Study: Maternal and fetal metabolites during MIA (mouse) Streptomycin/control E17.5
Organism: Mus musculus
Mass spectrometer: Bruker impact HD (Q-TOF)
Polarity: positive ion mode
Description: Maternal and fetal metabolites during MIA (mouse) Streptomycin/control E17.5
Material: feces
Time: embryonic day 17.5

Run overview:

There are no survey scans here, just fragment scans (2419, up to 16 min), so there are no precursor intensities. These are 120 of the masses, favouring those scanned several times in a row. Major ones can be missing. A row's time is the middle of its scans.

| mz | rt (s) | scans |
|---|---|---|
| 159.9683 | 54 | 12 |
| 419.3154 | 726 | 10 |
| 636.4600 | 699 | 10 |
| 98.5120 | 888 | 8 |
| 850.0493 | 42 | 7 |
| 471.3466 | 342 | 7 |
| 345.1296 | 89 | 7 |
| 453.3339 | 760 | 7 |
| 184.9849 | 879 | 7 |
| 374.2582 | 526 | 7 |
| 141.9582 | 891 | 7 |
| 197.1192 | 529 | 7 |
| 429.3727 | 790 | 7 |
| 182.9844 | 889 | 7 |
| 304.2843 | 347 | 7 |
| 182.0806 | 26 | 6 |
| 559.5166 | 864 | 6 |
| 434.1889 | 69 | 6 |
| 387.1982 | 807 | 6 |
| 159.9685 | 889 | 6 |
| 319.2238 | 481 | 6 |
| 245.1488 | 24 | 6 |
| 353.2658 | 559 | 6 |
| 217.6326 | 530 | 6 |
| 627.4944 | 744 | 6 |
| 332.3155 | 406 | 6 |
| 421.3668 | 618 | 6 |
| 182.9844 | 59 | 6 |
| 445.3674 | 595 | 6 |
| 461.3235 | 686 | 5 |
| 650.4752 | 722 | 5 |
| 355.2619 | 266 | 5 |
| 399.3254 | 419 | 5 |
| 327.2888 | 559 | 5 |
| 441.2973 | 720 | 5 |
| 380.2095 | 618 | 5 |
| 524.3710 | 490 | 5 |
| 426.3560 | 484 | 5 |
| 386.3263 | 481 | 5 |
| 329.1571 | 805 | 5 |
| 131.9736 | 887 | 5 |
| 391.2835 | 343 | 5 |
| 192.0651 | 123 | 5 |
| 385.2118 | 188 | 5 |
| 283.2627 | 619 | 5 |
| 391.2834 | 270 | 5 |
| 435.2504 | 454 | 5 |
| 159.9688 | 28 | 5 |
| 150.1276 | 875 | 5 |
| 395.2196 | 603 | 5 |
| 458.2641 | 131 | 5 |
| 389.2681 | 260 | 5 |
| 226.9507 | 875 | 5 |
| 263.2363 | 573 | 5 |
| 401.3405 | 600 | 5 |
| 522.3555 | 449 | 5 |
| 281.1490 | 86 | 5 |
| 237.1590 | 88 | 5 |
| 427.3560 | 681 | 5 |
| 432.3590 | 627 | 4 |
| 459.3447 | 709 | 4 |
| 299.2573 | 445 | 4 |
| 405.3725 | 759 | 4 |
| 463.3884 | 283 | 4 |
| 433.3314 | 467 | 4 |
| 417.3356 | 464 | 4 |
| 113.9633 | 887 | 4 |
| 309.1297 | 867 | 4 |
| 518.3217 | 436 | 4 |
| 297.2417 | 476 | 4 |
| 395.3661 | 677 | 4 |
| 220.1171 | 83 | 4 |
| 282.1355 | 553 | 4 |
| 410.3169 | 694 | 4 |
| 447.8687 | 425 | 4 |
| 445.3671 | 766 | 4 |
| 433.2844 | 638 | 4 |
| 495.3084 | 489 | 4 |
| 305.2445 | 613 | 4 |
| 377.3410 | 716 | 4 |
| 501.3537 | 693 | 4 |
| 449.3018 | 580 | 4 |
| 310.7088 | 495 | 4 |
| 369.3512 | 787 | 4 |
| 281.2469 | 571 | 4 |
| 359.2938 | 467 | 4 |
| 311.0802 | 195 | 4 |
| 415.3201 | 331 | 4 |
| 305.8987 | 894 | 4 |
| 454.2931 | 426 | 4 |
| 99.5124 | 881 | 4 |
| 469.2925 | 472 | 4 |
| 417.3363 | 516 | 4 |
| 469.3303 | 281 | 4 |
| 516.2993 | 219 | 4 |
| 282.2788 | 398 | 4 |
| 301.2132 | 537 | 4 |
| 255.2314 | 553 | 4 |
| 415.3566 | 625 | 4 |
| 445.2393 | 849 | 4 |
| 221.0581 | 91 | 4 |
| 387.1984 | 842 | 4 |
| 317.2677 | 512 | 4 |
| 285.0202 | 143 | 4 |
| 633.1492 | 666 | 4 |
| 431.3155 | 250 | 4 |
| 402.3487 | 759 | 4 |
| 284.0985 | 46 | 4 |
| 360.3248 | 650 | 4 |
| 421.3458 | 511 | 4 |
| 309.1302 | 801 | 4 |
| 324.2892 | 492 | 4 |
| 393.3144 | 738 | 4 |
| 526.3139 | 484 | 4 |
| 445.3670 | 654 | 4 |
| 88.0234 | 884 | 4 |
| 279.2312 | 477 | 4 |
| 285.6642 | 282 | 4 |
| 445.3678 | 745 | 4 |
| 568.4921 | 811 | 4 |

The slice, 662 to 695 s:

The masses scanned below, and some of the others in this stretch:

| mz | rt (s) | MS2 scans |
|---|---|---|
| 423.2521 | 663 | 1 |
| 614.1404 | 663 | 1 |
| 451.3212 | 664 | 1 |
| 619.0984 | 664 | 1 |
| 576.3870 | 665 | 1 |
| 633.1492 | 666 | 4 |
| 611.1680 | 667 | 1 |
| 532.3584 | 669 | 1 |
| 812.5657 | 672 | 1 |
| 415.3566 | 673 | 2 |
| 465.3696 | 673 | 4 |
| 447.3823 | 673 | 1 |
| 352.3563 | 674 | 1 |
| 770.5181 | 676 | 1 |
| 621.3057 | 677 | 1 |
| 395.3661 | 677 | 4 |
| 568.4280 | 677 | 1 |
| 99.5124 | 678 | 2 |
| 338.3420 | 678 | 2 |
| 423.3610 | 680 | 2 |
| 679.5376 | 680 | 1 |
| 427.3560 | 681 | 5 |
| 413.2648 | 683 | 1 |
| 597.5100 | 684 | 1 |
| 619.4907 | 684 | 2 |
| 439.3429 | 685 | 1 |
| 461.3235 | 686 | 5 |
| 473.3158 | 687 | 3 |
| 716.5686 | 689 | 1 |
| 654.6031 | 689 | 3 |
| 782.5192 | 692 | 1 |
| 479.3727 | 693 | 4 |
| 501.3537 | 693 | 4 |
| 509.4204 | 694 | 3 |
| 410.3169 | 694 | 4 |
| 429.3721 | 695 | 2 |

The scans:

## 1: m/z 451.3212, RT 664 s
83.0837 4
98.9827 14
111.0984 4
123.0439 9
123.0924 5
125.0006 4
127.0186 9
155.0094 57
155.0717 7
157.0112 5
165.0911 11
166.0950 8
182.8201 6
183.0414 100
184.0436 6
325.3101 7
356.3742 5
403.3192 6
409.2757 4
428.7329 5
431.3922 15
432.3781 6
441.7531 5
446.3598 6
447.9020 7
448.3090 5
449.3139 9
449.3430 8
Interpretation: Fragments with one fitting formula: 165.0911 C10H13O2+, 123.0439 C7H7O2+.

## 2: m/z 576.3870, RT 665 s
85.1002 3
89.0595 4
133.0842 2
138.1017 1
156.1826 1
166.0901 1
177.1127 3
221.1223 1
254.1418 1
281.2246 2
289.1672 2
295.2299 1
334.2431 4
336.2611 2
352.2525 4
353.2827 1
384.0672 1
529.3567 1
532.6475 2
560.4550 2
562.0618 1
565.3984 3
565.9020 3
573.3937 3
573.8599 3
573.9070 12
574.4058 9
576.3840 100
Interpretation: Fragments with one fitting formula: 138.1017 C7H12N3+, 89.0595 C4H9O2+.

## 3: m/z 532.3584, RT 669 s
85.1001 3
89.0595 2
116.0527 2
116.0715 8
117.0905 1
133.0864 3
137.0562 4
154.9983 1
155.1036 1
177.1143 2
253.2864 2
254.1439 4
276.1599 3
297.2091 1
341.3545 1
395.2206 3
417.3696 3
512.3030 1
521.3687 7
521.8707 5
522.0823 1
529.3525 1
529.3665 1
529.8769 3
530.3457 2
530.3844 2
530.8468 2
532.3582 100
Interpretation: Fragments with one fitting formula: 117.0905 C6H13O2+, 89.0595 C4H9O2+.

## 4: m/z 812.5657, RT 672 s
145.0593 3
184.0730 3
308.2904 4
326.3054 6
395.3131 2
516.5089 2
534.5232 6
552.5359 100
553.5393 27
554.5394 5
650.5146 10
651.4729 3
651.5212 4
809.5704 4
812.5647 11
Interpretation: Tentative composition C41H83NO12P+.
Assigned peaks: m/z 326.3054 C20H40NO2+; m/z 534.5232 C35H68NO2+; m/z 812.5647 C41H83NO12P+ (precursor)

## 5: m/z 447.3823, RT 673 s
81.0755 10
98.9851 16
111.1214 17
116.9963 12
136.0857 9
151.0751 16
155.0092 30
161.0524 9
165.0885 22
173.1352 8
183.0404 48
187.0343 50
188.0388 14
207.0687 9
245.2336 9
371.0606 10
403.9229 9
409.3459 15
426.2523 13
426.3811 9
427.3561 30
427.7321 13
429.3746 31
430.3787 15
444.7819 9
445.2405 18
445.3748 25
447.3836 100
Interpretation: Ion C29H51O3+, likely [M+H]+ of C29H50O3; structure open.

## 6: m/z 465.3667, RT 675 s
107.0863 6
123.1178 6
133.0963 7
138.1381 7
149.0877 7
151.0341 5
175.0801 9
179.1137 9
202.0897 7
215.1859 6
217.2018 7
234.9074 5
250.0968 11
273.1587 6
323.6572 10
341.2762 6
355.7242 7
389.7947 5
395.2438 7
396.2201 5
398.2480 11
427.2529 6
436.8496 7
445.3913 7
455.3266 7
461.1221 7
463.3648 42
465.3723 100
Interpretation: Fragments with one fitting formula: 133.0963 C5H13N2O2+.

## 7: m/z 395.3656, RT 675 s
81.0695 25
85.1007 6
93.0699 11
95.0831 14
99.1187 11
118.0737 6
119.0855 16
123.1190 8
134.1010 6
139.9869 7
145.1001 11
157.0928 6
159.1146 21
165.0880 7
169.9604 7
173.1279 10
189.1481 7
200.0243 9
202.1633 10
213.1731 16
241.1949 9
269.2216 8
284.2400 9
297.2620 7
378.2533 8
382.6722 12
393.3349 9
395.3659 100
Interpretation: Tentative composition C29H47+. A better scan would help confirm this.

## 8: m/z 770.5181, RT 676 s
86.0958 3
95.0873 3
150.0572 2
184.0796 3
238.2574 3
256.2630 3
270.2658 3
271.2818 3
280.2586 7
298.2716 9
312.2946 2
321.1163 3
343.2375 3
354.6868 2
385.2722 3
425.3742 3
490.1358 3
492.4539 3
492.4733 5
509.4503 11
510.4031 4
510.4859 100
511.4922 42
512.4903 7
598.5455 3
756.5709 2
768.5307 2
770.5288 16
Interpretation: Ion C38H77NO12P+, likely [M+H]+ of C38H76NO12P; structure open. Class: Sphingolipids.
Assigned peaks: m/z 510.4859 C32H64NO3+

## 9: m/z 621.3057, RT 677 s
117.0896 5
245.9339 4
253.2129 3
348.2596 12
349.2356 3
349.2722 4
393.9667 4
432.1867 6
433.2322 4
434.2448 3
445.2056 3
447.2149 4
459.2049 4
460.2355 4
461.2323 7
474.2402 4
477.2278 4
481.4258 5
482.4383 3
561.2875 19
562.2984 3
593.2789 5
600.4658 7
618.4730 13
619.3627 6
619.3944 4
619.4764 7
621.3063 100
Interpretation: Tentative composition C37H41N4O5+. A better scan would help confirm this.

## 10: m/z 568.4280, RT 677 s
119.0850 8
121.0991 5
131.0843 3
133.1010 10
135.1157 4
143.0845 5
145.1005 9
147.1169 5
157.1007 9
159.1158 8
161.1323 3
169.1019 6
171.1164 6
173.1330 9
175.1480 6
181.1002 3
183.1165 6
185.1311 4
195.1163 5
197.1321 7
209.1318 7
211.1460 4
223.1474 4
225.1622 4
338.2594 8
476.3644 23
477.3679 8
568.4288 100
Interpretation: Fragments with one fitting formula: 171.1164 C13H15+, 161.1323 C12H17+, 159.1158 C12H15+, 157.1007 C12H13+, 147.1169 C11H15+, 145.1005 C11H13+, 133.1010 C10H13+, 119.0850 C9H11+.

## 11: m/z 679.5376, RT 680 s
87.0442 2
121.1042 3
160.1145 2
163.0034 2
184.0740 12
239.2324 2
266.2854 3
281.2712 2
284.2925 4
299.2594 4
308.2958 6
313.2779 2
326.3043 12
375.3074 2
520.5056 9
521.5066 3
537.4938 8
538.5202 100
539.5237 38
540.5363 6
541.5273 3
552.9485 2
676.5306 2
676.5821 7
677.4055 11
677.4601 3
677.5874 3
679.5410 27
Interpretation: Composition C36H76N2O7P+; not identified further. Class: Organic phosphoric acids and derivatives.
Assigned peaks: m/z 326.3043 C20H40NO2+; m/z 520.5056 C34H66NO2+; m/z 679.5410 C36H76N2O7P+ (precursor)

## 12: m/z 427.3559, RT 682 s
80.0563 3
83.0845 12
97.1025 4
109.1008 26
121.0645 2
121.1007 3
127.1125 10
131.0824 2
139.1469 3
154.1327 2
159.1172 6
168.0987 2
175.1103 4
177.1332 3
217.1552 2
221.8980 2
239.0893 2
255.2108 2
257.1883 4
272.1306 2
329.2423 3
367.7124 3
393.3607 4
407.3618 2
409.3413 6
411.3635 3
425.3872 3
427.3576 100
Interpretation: Composition C29H47O2+; not identified further. Class: Steroids and steroid derivatives.
Possible structures for C29H46O2 [M+H]+ (probability): CC(C)C(=O)CCC(C)C1CCC2(C)C3=C(CCC12C)C1(C)CCC(=O)C(C)C1CC3: 0.10; CCC(C)=C(C)CCC(C)C1CCC2C3C(=O)C=C4CC(O)CCC4(C)C3CCC12C: 0.09; CC(CC1CCCCC1)C1CCC2C3CCC45CC(CCC4(C)C3CCC12C)OC5=O: 0.06; other: 0.75
Assigned peaks: m/z 83.0845 C6H11+; m/z 109.1008 C8H13+; m/z 121.0645 C8H9O+; m/z 121.1007 C9H13+; m/z 139.1469 C10H19+; m/z 159.1172 C12H15+; m/z 175.1103 C12H15O+; m/z 255.2108 C19H27+; m/z 257.1883 C18H25O+; m/z 427.3576 C29H47O2+ (precursor)

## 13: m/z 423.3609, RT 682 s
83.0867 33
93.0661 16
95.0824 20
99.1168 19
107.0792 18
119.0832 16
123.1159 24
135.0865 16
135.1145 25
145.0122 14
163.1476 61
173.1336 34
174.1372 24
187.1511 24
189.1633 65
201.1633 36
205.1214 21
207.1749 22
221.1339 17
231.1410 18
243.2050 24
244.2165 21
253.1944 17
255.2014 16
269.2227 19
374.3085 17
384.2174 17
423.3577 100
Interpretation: Candidate ion formulas, none certain: C30H47O+, score 0.17. Fragments with one fitting formula: 163.1476 C12H19+, 123.1159 C9H15+, 99.1168 C7H15+.

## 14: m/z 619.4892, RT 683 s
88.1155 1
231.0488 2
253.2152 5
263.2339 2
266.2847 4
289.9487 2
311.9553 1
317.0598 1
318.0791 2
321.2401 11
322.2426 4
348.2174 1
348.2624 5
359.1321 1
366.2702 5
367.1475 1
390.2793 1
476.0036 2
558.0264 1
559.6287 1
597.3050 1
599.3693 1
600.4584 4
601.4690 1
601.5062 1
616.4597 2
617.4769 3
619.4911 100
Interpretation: Tentative composition C36H68NaO6+. This ion alone may not settle the call.

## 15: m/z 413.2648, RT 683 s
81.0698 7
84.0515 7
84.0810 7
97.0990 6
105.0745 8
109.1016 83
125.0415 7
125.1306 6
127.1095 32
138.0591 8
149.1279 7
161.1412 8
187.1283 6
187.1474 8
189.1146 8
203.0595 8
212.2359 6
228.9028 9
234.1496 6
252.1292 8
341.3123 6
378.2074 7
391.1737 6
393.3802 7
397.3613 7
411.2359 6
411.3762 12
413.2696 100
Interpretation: Fragments with one fitting formula: 149.1279 C6H17N2O2+, 84.0810 C5H10N+, 81.0698 C6H9+.

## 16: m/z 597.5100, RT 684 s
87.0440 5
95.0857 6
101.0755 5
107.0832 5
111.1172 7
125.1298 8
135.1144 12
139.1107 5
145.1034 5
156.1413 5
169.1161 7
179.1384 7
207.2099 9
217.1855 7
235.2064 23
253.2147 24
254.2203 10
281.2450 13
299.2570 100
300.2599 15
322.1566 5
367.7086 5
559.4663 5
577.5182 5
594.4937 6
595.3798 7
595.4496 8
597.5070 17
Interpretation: Tentative composition C36H69O6+. A better scan would help confirm this.
Assigned peaks: m/z 87.0440 C4H7O2+; m/z 95.0857 C7H11+; m/z 111.1172 C8H15+; m/z 139.1107 C9H15O+; m/z 207.2099 C15H27+; m/z 253.2147 C16H29O2+; m/z 299.2570 C18H35O3+; m/z 597.5070 C36H69O6+ (precursor)

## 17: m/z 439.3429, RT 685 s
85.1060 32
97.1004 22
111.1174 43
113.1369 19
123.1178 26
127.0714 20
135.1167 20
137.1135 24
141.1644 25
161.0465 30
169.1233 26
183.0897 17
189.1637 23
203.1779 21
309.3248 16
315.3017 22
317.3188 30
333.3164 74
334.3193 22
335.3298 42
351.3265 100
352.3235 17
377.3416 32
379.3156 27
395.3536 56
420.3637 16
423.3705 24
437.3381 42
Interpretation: Losses from the precursor: CO2 to 395.3536. Fragments with one fitting formula: 135.1167 C10H15+, 97.1004 C7H13+.

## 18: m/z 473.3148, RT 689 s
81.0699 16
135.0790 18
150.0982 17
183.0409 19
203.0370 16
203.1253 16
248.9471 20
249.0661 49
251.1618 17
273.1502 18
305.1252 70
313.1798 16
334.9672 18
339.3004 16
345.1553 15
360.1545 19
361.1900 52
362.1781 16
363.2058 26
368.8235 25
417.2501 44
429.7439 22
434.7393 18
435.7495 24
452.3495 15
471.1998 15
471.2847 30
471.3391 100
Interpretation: Fragments with one fitting formula: 81.0699 C6H9+.

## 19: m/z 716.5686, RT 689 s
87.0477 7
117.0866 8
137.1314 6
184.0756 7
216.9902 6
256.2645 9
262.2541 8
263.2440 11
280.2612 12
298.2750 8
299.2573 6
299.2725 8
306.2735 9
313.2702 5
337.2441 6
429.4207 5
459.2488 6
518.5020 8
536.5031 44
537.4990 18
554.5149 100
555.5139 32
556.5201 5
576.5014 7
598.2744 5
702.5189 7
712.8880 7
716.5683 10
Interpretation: Losses from the precursor: C6H10O5 to 554.5149, C6H12O6 to 536.5031.

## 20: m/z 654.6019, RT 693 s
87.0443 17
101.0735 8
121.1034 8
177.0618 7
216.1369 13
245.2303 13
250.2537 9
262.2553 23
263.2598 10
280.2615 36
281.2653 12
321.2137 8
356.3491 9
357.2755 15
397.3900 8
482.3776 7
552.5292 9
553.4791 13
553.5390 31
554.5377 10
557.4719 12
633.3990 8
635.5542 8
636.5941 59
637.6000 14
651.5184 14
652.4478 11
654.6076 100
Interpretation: Fragments with one fitting formula: 87.0443 C4H7O2+.

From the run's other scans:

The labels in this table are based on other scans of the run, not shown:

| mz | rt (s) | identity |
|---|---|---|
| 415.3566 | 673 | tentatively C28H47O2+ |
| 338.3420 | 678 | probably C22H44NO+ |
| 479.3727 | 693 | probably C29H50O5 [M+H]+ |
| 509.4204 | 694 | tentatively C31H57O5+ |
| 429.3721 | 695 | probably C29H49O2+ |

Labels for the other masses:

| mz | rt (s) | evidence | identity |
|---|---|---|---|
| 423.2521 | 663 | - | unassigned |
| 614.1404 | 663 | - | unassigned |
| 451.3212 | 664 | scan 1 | unassigned |
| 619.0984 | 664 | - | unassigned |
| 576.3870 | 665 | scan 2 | unassigned |
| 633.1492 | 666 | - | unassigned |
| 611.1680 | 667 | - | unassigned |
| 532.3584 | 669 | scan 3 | unassigned |
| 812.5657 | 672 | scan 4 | tentatively C41H83NO12P+ |
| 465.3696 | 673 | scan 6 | unassigned |
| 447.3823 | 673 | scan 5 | probably C29H50O3 [M+H]+ |
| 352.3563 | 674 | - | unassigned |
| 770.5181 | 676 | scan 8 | probably C38H76NO12P [M+H]+ |
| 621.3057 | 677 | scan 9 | tentatively C37H41N4O5+ |
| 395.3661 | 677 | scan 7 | tentatively C29H47+ |
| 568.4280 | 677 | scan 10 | unassigned |
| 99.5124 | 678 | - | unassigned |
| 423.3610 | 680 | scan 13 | unassigned |
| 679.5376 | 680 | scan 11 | C36H76N2O7P+ |
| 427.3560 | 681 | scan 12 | C29H47O2+ |
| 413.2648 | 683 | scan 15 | unassigned |
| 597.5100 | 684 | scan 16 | tentatively C36H69O6+ |
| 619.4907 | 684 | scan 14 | tentatively C36H68NaO6+ |
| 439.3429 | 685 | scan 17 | unassigned |
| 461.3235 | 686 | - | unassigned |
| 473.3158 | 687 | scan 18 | unassigned |
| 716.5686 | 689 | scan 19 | unassigned |
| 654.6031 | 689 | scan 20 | unassigned |
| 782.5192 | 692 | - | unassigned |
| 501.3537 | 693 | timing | probably [M+Na]+ of the molecule that gives 479.3727 (C29H50O5) |
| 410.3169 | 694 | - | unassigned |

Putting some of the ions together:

- At 693 s, 2 masses probably come from one molecule, C29H50O5: 479.3727 [M+H]+ and 501.3537 [M+Na]+.